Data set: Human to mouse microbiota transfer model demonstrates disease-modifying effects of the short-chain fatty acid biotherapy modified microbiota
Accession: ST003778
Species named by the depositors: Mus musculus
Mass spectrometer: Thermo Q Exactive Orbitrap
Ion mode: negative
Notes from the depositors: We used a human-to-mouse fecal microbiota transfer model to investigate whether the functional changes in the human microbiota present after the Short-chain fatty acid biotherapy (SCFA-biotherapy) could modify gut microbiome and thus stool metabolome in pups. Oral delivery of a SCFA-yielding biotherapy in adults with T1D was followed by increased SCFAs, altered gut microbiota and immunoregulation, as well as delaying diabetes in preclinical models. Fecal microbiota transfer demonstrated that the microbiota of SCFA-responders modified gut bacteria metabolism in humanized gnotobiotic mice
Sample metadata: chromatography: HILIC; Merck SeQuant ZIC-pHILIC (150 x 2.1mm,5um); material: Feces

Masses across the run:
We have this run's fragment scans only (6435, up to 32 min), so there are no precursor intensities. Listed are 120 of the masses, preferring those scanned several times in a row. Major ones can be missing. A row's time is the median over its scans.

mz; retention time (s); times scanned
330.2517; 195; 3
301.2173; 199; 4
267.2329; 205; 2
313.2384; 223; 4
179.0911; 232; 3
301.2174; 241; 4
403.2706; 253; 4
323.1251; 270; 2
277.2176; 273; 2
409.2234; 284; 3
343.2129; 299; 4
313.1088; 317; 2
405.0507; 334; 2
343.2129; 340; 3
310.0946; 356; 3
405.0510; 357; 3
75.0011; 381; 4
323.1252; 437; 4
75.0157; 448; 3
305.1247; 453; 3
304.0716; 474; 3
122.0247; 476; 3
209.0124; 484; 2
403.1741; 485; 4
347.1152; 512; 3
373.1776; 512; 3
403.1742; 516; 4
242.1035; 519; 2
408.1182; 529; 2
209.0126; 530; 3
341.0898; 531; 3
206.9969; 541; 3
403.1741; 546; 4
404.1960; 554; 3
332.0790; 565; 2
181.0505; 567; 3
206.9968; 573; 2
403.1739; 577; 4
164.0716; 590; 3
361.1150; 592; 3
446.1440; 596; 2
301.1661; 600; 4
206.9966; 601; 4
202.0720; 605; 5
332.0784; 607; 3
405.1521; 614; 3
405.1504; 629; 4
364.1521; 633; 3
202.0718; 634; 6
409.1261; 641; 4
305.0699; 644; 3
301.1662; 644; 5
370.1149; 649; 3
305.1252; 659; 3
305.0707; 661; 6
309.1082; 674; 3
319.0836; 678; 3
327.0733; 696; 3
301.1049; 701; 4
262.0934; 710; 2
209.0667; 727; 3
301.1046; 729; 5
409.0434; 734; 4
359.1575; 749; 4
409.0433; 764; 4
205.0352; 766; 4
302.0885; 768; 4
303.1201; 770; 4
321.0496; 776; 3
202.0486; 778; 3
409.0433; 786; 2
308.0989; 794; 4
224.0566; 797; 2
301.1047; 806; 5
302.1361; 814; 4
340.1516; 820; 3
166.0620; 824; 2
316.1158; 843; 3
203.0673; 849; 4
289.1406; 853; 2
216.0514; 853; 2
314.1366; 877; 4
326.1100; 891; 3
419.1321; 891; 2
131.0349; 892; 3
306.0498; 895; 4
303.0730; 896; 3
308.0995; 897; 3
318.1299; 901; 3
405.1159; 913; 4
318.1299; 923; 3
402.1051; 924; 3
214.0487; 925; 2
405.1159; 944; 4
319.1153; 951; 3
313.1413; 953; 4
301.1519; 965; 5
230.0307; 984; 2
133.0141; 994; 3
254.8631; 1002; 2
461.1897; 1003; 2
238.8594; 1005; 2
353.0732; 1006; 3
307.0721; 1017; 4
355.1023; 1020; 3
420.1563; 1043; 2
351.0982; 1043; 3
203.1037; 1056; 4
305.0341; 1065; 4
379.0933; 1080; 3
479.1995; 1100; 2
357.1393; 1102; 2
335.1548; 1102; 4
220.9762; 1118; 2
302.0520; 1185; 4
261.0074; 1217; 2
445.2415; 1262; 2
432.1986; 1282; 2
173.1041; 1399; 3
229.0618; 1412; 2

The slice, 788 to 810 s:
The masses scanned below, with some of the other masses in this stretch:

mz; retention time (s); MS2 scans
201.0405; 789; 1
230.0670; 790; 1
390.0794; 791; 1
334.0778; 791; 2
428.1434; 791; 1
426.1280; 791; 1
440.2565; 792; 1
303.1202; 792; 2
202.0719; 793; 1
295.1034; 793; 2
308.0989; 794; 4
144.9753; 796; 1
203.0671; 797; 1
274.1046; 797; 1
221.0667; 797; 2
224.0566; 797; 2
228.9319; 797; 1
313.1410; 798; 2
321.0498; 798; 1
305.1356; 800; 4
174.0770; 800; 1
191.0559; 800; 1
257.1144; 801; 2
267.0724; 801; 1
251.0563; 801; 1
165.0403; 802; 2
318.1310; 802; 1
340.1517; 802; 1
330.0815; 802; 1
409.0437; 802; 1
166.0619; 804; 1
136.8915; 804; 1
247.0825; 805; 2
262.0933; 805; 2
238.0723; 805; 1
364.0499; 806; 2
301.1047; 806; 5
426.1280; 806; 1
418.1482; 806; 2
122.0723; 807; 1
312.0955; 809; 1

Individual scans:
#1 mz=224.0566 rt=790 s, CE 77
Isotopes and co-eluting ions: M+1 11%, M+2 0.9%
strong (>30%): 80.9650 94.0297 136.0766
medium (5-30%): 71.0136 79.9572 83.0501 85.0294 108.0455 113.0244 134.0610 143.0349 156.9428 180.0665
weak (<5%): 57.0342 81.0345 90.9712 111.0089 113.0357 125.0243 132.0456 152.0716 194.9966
Likely formula C10H11NO5 ([M-H]-, ion C10H10NO5-). Confidence 0.78.
Annotated peaks: 180.0665: C9H10NO3- (loss of CO2); 143.0349: C6H7O4- (loss of C4H3NO); 136.0766: C8H10NO- (loss of C2O4); 134.0610: C8H8NO- (loss of C2H2O4); 125.0243: C6H5O3- (loss of C4H5NO2); 113.0244: C5H5O3-; 108.0455: C6H6NO-; 94.0297: C5H4NO-; 85.0294: C4H5O2-; 83.0501: C5H7O-; 81.0345: C5H5O-; 71.0136: C3H3O2-; 57.0342: C3H5O-

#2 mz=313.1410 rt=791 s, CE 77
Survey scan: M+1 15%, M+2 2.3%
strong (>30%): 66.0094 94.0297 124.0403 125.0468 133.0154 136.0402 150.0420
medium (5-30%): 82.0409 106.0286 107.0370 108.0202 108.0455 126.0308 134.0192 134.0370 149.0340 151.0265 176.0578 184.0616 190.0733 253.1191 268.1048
Mass differences fit C2H4O2 to 253.1191. Small ions: 124.0403 C6H6NO2-, 108.0455 C6H6NO-, 108.0202 C4H2N3O-, 94.0297 C5H4NO-, 82.0409 C3H4N3-. No formula scored well. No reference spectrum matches.

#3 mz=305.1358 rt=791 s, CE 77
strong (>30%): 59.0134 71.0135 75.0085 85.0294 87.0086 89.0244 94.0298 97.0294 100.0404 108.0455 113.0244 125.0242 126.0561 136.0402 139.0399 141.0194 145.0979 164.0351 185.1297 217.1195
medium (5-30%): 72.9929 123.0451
Small ions: 145.0979 C6H13N2O2-, 141.0194 C6H5O4-, 139.0399 C7H7O3-, 126.0561 C6H8NO2-, 125.0242 C6H5O3-, 123.0451 C7H7O2-, 113.0244 C5H5O3-, 108.0455 C6H6NO-, 100.0404 C4H6NO2-, 97.0294 C5H5O2-, 94.0298 C5H4NO-, 89.0244 C3H5O3-, 87.0086 C3H3O3-, 85.0294 C4H5O2-, 75.0085 C2H3O3-, 72.9929 C2HO3-, 71.0135 C3H3O2-, 59.0134 C2H3O2-. No formula scored well. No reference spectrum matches. The spectrum may be mixed.

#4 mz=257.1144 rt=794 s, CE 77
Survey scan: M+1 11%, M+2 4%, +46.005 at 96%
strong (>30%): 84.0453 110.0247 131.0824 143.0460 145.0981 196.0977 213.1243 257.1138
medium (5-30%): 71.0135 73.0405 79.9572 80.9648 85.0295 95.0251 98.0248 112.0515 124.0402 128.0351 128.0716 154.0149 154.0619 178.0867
Ion formula probably C11H17N2O5-. Confidence 0.79.
Annotated peaks: 257.1138: C11H17N2O5- (precursor); 213.1243: C10H17N2O3- (loss of CO2); 196.0977: C10H14NO3- (loss of CH3NO2); 178.0867: C10H12NO2- (loss of CH5NO3); 154.0149: C6H4NO4-; 145.0981: C6H13N2O2-; 143.0460: C5H7N2O3-; 131.0824: C5H11N2O2-; 128.0716: C6H10NO2-; 128.0351: C5H6NO3-; 124.0402: C6H6NO2-; 110.0247: C5H4NO2-; 98.0248: C4H4NO2-; 95.0251: C4H3N2O-; 85.0295: C4H5O2-; 84.0453: C4H6NO-; 73.0405: C2H5N2O-; 71.0135: C3H3O2-

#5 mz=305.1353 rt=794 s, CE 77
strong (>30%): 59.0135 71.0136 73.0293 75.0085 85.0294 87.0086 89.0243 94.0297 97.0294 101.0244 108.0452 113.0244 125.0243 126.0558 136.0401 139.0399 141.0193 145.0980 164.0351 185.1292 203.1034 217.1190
Likely formula C12H22N2O7 ([M-H]-, ion C12H21N2O7-). A better scan would help confirm this. Confidence 0.71. The spectrum may be mixed.
Annotated peaks: 217.1190: C9H17N2O4- (loss of C3H4O3); 203.1034: C8H15N2O4-; 185.1292: C9H17N2O2-; 164.0351: C8H6NO3-; 145.0980: C6H13N2O2-; 141.0193: C6H5O4-; 139.0399: C7H7O3-; 136.0401: C7H6NO2-; 126.0558: C6H8NO2-; 125.0243: C6H5O3-; 113.0244: C5H5O3-; 108.0452: C6H6NO-; 101.0244: C4H5O3-; 97.0294: C5H5O2-; 94.0297: C5H4NO-; 89.0243: C3H5O3-; 87.0086: C3H3O3-; 85.0294: C4H5O2-; 75.0085: C2H3O3-; 73.0293: C3H5O2-; 71.0136: C3H3O2-; 59.0135: C2H3O2-

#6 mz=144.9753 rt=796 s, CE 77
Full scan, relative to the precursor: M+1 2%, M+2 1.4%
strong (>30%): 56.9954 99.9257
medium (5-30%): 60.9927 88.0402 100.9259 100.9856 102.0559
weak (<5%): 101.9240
No formula scored well. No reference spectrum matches.

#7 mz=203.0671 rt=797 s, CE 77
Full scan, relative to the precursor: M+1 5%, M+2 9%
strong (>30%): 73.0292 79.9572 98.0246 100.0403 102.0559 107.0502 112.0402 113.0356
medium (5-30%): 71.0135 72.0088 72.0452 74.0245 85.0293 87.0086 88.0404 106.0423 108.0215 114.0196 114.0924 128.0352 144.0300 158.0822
Ion formula probably C7H11N2O5-. Confidence 0.75.
Annotated peaks: 144.0300: C5H6NO4- (loss of C2H5NO); 128.0352: C5H6NO3- (loss of C2H5NO2); 114.0196: C4H4NO3- (loss of C3H7NO2); 113.0356: C4H5N2O2- (loss of C3H6O3); 112.0402: C5H6NO2- (loss of C2H5NO3); 108.0215: C6H4O2-•; 102.0559: C4H8NO2-; 100.0403: C4H6NO2-; 98.0246: C4H4NO2-; 88.0404: C3H6NO2-; 87.0086: C3H3O3-; 85.0293: C4H5O2-; 74.0245: C2H4NO2-; 73.0292: C3H5O2-; 72.0452: C3H6NO-; 72.0088: C2H2NO2-; 71.0135: C3H3O2-
Possible structures for C7H12N2O5 [M-H]- (probability): 2-[(2-acetamidoacetyl)amino]-3-hydroxypropanoic acid, CC(=O)NCC(=O)NC(CO)C(=O)O (7%); 2-[[(2S)-2-acetamido-3-hydroxypropanoyl]amino]acetic acid, CC(=O)NC(CO)C(=O)NCC(=O)O (6%); other (87%)

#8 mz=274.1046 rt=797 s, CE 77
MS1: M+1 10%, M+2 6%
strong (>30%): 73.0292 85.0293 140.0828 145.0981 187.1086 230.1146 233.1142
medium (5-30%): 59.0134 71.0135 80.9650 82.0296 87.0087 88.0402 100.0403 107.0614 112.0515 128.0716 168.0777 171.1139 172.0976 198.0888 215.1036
Likely formula C10H17N3O6 ([M-H]-, ion C10H16N3O6-). Confidence 0.77.
Annotated peaks: 230.1146: C9H16N3O4- (loss of CO2); 215.1036: C9H15N2O4- (loss of CHNO2); 198.0888: C8H12N3O3- (loss of C2H4O3); 187.1086: C8H15N2O3- (loss of C2HNO3); 172.0976: C8H14NO3-; 171.1139: C8H15N2O2-; 168.0777: C7H10N3O2-; 145.0981: C6H13N2O2-; 140.0828: C6H10N3O-; 128.0716: C6H10NO2-; 112.0515: C4H6N3O-; 107.0614: C6H7N2-; 100.0403: C4H6NO2-; 88.0402: C3H6NO2-; 87.0087: C3H3O3-; 85.0293: C4H5O2-; 82.0296: C4H4NO-; 73.0292: C3H5O2-; 71.0135: C3H3O2-; 59.0134: C2H3O2-
Possible structures for C10H17N3O6 [M-H]- (probability): Norophthalmic acid, CC(NC(=O)CCC(N)C(=O)O)C(=O)NCC(=O)O (10%); other (90%)

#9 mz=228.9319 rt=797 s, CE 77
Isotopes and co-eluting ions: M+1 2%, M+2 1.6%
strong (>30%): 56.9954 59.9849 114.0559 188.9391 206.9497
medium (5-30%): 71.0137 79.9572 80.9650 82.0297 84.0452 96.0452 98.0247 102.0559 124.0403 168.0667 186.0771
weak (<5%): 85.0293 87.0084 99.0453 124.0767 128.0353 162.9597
No formula scored well. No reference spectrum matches.

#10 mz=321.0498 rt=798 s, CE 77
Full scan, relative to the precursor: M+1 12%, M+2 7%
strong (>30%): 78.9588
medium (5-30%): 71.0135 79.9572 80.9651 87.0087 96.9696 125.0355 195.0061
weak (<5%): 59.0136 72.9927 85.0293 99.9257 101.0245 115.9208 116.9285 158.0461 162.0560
[M-H]- of C10H15N2O8P; a weak lead is Thymidine 5'-monophosphate, Cc1cn(C2CC(O)C(COP(=O)(O)O)O2)c(=O)nc1O or something close to it. Confidence 0.51.
Annotated peaks: 195.0061: C5H8O6P-; 162.0560: C9H8NO2-; 125.0355: C5H5N2O2-; 96.9696: H2O4P-; 87.0087: C3H3O3-; 85.0293: C4H5O2-; 78.9588: O3P-; 71.0135: C3H3O2-
Possible structures for C10H15N2O8P [M-H]- (probability): Thymidine 5'-monophosphate, Cc1cn(C2CC(O)C(COP(=O)(O)O)O2)c(=O)nc1O (11%); Cc1cn(C2CC(OP(=O)(O)O)C(CO)O2)c(=O)[nH]c1=O (6%); other (83%)

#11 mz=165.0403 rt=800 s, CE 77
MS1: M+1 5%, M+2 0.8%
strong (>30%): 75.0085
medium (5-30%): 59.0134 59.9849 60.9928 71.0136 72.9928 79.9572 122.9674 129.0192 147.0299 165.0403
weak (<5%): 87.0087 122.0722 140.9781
Ion formula C5H9O6-; adduct and structure open. Confidence 1.00. Class: Organooxygen compounds.
Annotated peaks: 165.0403: C5H9O6- (precursor); 147.0299: C5H7O5- (loss of H2O); 129.0192: C5H5O4- (loss of 2 H2O); 75.0085: C2H3O3- (loss of C3H6O3); 72.9928: C2HO3- (loss of C3H8O3); 71.0136: C3H3O2- (loss of C2H6O4); 60.9928: CHO3-; 59.0134: C2H3O2-

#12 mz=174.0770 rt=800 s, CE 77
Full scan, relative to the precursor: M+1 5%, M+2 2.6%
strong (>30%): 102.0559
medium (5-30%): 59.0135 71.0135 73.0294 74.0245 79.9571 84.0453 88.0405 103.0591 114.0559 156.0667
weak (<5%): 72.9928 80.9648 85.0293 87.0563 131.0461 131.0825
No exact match. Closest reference: glutamic acid, NC(CCC(=O)O)C(=O)O ([M-H]- 146.0459), shifted by +28.0313 (+C2H4). (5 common, 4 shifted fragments) Formula C7H13NO4, [M-H]-. The link is tentative.
Annotated peaks: 156.0667: C7H10NO3- (loss of H2O); 102.0559: C4H8NO2- (loss of C3H4O2); 84.0453: C4H6NO- (loss of C3H6O3); 74.0245: C2H4NO2-; 73.0294: C3H5O2-; 71.0135: C3H3O2-; 59.0135: C2H3O2-

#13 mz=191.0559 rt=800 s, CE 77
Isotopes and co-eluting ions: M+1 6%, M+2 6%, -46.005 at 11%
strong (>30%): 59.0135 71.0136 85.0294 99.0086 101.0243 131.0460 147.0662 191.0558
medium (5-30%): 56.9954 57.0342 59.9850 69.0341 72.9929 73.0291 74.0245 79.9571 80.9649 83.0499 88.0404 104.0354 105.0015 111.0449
Ion formula C7H11O6-; adduct and structure open. Confidence 1.00.
Annotated peaks: 191.0558: C7H11O6- (precursor); 147.0662: C6H11O4- (loss of CO2); 111.0449: C6H7O2- (loss of CH4O4); 101.0243: C4H5O3- (loss of C3H6O3); 99.0086: C4H3O3- (loss of C3H8O3); 85.0294: C4H5O2-; 83.0499: C5H7O-; 73.0291: C3H5O2-; 72.9929: C2HO3-; 71.0136: C3H3O2-; 69.0341: C4H5O-; 59.0135: C2H3O2-; 57.0342: C3H5O-

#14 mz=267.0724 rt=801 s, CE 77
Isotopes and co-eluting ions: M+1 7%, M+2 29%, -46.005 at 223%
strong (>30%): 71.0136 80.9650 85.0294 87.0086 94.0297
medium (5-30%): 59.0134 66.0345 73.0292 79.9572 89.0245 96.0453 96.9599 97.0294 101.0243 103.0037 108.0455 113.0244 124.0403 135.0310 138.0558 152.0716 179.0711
Ion formula probably C9H15O9-. Confidence 0.87.
Annotated peaks: 113.0244: C5H5O3-; 103.0037: C3H3O4-; 101.0243: C4H5O3-; 97.0294: C5H5O2-; 89.0245: C3H5O3-; 87.0086: C3H3O3-; 85.0294: C4H5O2-; 73.0292: C3H5O2-; 71.0136: C3H3O2-; 59.0134: C2H3O2-

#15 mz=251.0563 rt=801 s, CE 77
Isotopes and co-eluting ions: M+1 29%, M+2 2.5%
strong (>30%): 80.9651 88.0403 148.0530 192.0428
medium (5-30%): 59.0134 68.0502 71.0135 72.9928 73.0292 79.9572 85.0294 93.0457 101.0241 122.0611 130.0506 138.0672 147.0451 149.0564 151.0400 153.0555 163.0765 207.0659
Ion formula probably C12H11O6-. Confidence 0.82.
Annotated peaks: 207.0659: C11H11O4- (loss of CO2); 192.0428: C10H8O4-•; 163.0765: C10H11O2- (loss of C2O4); 153.0555: C8H9O3- (loss of C4H2O3); 151.0400: C8H7O3-; 148.0530: C9H8O2-•; 147.0451: C9H7O2-; 101.0241: C4H5O3-; 85.0294: C4H5O2-; 73.0292: C3H5O2-; 72.9928: C2HO3-; 71.0135: C3H3O2-; 59.0134: C2H3O2-
Possible structures for C12H12O6 [M-H]- (probability): Leptosphaerin K, COc1cc(O)c2c(c1C)C(C)(C(=O)O)OC2=O (4%); COc1cc2c(cc1OC)C(=O)OC(C(=O)O)C2 (4%); COc1cc2c(cc1OC)C(C(=O)O)(C(=O)O)C2 (4%); other (88%)

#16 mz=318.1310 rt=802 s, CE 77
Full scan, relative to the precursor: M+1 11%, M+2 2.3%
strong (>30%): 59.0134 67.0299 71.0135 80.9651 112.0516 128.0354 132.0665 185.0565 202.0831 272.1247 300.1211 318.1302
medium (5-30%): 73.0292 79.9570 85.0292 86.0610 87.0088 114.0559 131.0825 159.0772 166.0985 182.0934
Ion formula probably C12H20N3O7-. Confidence 0.65.
Annotated peaks: 318.1302: C12H20N3O7- (precursor); 272.1247: C11H18N3O5- (loss of CH2O2); 202.0831: C7H12N3O4-; 185.0565: C7H9N2O4-; 182.0934: C8H12N3O2-; 166.0985: C8H12N3O-; 159.0772: C6H11N2O3-; 132.0665: C5H10NO3-; 131.0825: C5H11N2O2-; 128.0354: C5H6NO3-; 114.0559: C5H8NO2-; 112.0516: C4H6N3O-; 87.0088: C3H3O3-; 86.0610: C4H8NO-; 85.0292: C4H5O2-; 73.0292: C3H5O2-; 71.0135: C3H3O2-; 67.0299: C3H3N2-; 59.0134: C2H3O2-

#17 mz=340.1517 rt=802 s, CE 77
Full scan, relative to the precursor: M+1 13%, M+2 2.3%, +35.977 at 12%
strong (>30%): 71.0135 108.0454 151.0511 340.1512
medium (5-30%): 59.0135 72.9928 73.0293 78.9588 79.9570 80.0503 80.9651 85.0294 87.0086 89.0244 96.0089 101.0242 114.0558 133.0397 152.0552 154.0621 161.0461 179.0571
Ion formula probably C15H22N3O6-. Confidence 0.65.
Annotated peaks: 340.1512: C15H22N3O6- (precursor); 161.0461: C6H9O5-; 154.0621: C6H8N3O2-; 151.0511: C7H7N2O2-; 133.0397: C7H5N2O-; 114.0558: C5H8NO2-; 108.0454: C6H6NO-; 101.0242: C4H5O3-; 96.0089: C4H2NO2-; 89.0244: C3H5O3-; 87.0086: C3H3O3-; 85.0294: C4H5O2-; 80.0503: C5H6N-; 73.0293: C3H5O2-; 72.9928: C2HO3-; 71.0135: C3H3O2-; 59.0135: C2H3O2-

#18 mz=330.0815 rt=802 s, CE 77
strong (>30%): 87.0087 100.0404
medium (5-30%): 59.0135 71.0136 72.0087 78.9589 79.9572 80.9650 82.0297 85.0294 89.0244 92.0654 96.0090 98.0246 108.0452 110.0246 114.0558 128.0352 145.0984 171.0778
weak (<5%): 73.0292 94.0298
Small ions: 128.0352 C5H6NO3-, 114.0558 C5H8NO2-, 110.0246 C5H4NO2-, 108.0452 C6H6NO-, 100.0404 C4H6NO2-, 98.0246 C4H4NO2-, 96.0090 C4H2NO2-, 89.0244 C3H5O3-, 87.0087 C3H3O3-, 85.0294 C4H5O2-, 82.0297 C4H4NO-, 72.0087 C2H2NO2-, 71.0136 C3H3O2-, 59.0135 C2H3O2-. Formula candidates: C17H16NO4S-, score 0.08. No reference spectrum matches.

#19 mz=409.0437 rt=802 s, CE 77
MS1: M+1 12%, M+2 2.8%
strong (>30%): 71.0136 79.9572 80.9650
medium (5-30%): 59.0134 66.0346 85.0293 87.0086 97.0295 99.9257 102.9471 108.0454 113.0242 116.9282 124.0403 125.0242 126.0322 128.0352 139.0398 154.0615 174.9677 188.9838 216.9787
Ion formula probably C12H18NaO12S-. Another ion of the same compound would help confirm this. Confidence 0.72.
Annotated peaks: 216.9787: C5H6NaO6S-; 188.9838: C4H6NaO5S-; 174.9677: C3H4NaO5S-; 139.0398: C7H7O3-; 126.0322: C6H6O3-•; 125.0242: C6H5O3-; 113.0242: C5H5O3-; 102.9471: NaO3S-; 97.0295: C5H5O2-; 87.0086: C3H3O3-; 85.0293: C4H5O2-; 80.9650: HO3S-; 71.0136: C3H3O2-; 59.0134: C2H3O2-

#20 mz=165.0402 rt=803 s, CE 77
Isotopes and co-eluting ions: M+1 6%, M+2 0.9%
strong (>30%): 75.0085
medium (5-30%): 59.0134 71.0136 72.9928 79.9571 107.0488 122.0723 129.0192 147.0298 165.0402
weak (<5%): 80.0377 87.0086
Ion formula C5H9O6-; adduct and structure open. Confidence 1.00.
Annotated peaks: 165.0402: C5H9O6- (precursor); 147.0298: C5H7O5- (loss of H2O); 129.0192: C5H5O4- (loss of 2 H2O); 75.0085: C2H3O3- (loss of C3H6O3); 72.9928: C2HO3- (loss of C3H8O3); 71.0136: C3H3O2- (loss of C2H6O4); 59.0134: C2H3O2-

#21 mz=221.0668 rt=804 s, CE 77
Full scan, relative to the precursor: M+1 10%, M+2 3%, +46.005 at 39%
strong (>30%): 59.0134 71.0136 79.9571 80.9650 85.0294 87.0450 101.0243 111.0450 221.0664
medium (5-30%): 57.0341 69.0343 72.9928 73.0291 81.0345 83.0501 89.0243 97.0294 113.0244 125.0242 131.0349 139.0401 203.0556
Likely formula C8H14O7 ([M-H]-, ion C8H13O7-). Confidence 0.99.
Annotated peaks: 221.0664: C8H13O7- (precursor); 203.0556: C8H11O6- (loss of H2O); 139.0401: C7H7O3-; 131.0349: C5H7O4- (loss of C3H6O3); 125.0242: C6H5O3-; 113.0244: C5H5O3-; 111.0450: C6H7O2-; 101.0243: C4H5O3-; 97.0294: C5H5O2-; 89.0243: C3H5O3-; 87.0450: C4H7O2-; 85.0294: C4H5O2-; 83.0501: C5H7O-; 81.0345: C5H5O-; 73.0291: C3H5O2-; 72.9928: C2HO3-; 71.0136: C3H3O2-; 69.0343: C4H5O-; 59.0134: C2H3O2-; 57.0341: C3H5O-

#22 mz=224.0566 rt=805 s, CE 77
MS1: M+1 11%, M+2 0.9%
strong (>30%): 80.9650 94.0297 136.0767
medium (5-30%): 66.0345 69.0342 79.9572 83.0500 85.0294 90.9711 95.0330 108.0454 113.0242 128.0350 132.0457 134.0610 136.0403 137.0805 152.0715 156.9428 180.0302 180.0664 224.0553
Likely formula C10H11NO5 ([M-H]-, ion C10H10NO5-). Confidence 0.79.
Annotated peaks: 224.0553: C10H10NO5- (precursor); 180.0664: C9H10NO3- (loss of CO2); 180.0302: C8H6NO4- (loss of C2H4O); 152.0715: C8H10NO2- (loss of C2O3); 136.0767: C8H10NO- (loss of C2O4); 136.0403: C7H6NO2- (loss of C3H4O3); 134.0610: C8H8NO- (loss of C2H2O4); 132.0457: C8H6NO- (loss of C2H4O4); 128.0350: C5H6NO3- (loss of C5H4O2); 113.0242: C5H5O3-; 108.0454: C6H6NO-; 94.0297: C5H4NO-; 85.0294: C4H5O2-; 83.0500: C5H7O-; 69.0342: C4H5O-; 66.0345: C4H4N-

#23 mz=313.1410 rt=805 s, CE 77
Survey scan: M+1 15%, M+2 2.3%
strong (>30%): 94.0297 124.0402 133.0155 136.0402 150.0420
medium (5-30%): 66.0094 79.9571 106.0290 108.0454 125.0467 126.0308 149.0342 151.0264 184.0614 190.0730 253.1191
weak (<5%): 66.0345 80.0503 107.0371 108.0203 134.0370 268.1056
Mass differences fit C2H4O2 to 253.1191. Small ions: 124.0402 C6H6NO2-, 108.0454 C6H6NO-, 94.0297 C5H4NO-. Formula candidates: C14H21N2O6-, score 0.14. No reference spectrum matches.

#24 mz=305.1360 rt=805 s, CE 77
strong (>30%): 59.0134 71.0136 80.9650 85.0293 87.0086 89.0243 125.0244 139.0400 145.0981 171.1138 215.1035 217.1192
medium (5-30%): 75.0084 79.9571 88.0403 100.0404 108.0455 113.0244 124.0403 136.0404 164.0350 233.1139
Likely formula C12H22N2O7 ([M-H]-, ion C12H21N2O7-). Confidence 0.77. The spectrum may be mixed.
Annotated peaks: 233.1139: C9H17N2O5- (loss of C3H4O2); 217.1192: C9H17N2O4- (loss of C3H4O3); 215.1035: C9H15N2O4- (loss of C3H6O3); 171.1138: C8H15N2O2-; 164.0350: C8H6NO3-; 145.0981: C6H13N2O2-; 139.0400: C7H7O3-; 136.0404: C7H6NO2-; 125.0244: C6H5O3-; 124.0403: C6H6NO2-; 113.0244: C5H5O3-; 108.0455: C6H6NO-; 100.0404: C4H6NO2-; 89.0243: C3H5O3-; 88.0403: C3H6NO2-; 87.0086: C3H3O3-; 85.0293: C4H5O2-; 75.0084: C2H3O3-; 71.0136: C3H3O2-; 59.0134: C2H3O2-

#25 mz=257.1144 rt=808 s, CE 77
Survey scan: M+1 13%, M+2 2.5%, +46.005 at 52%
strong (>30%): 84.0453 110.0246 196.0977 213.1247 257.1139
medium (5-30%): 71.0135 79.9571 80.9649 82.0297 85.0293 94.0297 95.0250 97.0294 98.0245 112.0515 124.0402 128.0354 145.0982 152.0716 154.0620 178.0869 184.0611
Ion formula probably C11H17N2O5-. Confidence 0.82.
Annotated peaks: 257.1139: C11H17N2O5- (precursor); 213.1247: C10H17N2O3- (loss of CO2); 196.0977: C10H14NO3- (loss of CH3NO2); 184.0611: C8H10NO4- (loss of C3H7NO); 178.0869: C10H12NO2- (loss of CH5NO3); 152.0716: C8H10NO2-; 145.0982: C6H13N2O2-; 128.0354: C5H6NO3-; 124.0402: C6H6NO2-; 110.0246: C5H4NO2-; 98.0245: C4H4NO2-; 97.0294: C5H5O2-; 95.0250: C4H3N2O-; 94.0297: C5H4NO-; 85.0293: C4H5O2-; 84.0453: C4H6NO-; 82.0297: C4H4NO-; 71.0135: C3H3O2-

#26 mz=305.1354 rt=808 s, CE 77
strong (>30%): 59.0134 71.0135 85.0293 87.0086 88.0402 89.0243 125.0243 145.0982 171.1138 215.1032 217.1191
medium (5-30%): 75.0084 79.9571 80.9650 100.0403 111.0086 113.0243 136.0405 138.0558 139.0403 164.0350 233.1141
Likely formula C12H22N2O7 ([M-H]-, ion C12H21N2O7-). Confidence 0.77. The spectrum may be mixed.
Annotated peaks: 233.1141: C9H17N2O5- (loss of C3H4O2); 217.1191: C9H17N2O4- (loss of C3H4O3); 215.1032: C9H15N2O4- (loss of C3H6O3); 171.1138: C8H15N2O2-; 164.0350: C8H6NO3-; 145.0982: C6H13N2O2-; 139.0403: C7H7O3-; 138.0558: C7H8NO2-; 136.0405: C7H6NO2-; 125.0243: C6H5O3-; 113.0243: C5H5O3-; 111.0086: C5H3O3-; 100.0403: C4H6NO2-; 89.0243: C3H5O3-; 88.0402: C3H6NO2-; 87.0086: C3H3O3-; 85.0293: C4H5O2-; 75.0084: C2H3O3-; 71.0135: C3H3O2-; 59.0134: C2H3O2-

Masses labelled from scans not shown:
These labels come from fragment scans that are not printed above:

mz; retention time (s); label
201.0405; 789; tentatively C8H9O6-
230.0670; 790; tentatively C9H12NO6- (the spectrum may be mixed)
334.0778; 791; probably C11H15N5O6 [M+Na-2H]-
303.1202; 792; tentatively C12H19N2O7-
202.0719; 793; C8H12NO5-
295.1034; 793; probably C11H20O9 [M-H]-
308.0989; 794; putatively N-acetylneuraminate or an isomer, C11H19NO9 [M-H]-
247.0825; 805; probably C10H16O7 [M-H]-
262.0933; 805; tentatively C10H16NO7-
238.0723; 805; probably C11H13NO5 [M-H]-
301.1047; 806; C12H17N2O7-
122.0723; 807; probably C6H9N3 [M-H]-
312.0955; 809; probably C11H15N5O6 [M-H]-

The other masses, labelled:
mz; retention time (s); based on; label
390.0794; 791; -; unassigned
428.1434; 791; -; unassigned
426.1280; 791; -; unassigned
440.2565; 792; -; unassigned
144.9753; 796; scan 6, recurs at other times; unassigned (perhaps background, or a peak's tail)
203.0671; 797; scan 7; tentatively C7H11N2O5-
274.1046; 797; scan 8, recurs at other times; probably C10H17N3O6 [M-H]- (perhaps background, or a peak's tail)
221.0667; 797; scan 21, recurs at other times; probably C8H14O7 [M-H]- (perhaps background, or a peak's tail)
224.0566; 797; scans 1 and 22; probably C10H11NO5 [M-H]-
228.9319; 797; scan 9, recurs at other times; unassigned (perhaps background, or a peak's tail)
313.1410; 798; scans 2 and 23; unassigned
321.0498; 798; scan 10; tentatively Thymidine 5'-monophosphate or an isomer, C10H15N2O8P [M-H]-
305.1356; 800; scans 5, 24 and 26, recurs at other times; probably C12H22N2O7 [M-H]- (the spectrum may be mixed) (perhaps background, or a peak's tail)
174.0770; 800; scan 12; probably C7H13NO4 [M-H]-
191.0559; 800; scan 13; C7H11O6-
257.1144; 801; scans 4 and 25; tentatively C11H17N2O5-
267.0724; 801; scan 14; tentatively C9H15O9-
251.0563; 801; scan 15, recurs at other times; tentatively C12H11O6- (perhaps background, or a peak's tail)
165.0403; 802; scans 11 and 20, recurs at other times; C5H9O6- (perhaps background, or a peak's tail)
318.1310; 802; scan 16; tentatively C12H20N3O7-
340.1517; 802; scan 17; tentatively C15H22N3O6-
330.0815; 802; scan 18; unassigned
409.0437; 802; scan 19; tentatively C12H18NaO12S-
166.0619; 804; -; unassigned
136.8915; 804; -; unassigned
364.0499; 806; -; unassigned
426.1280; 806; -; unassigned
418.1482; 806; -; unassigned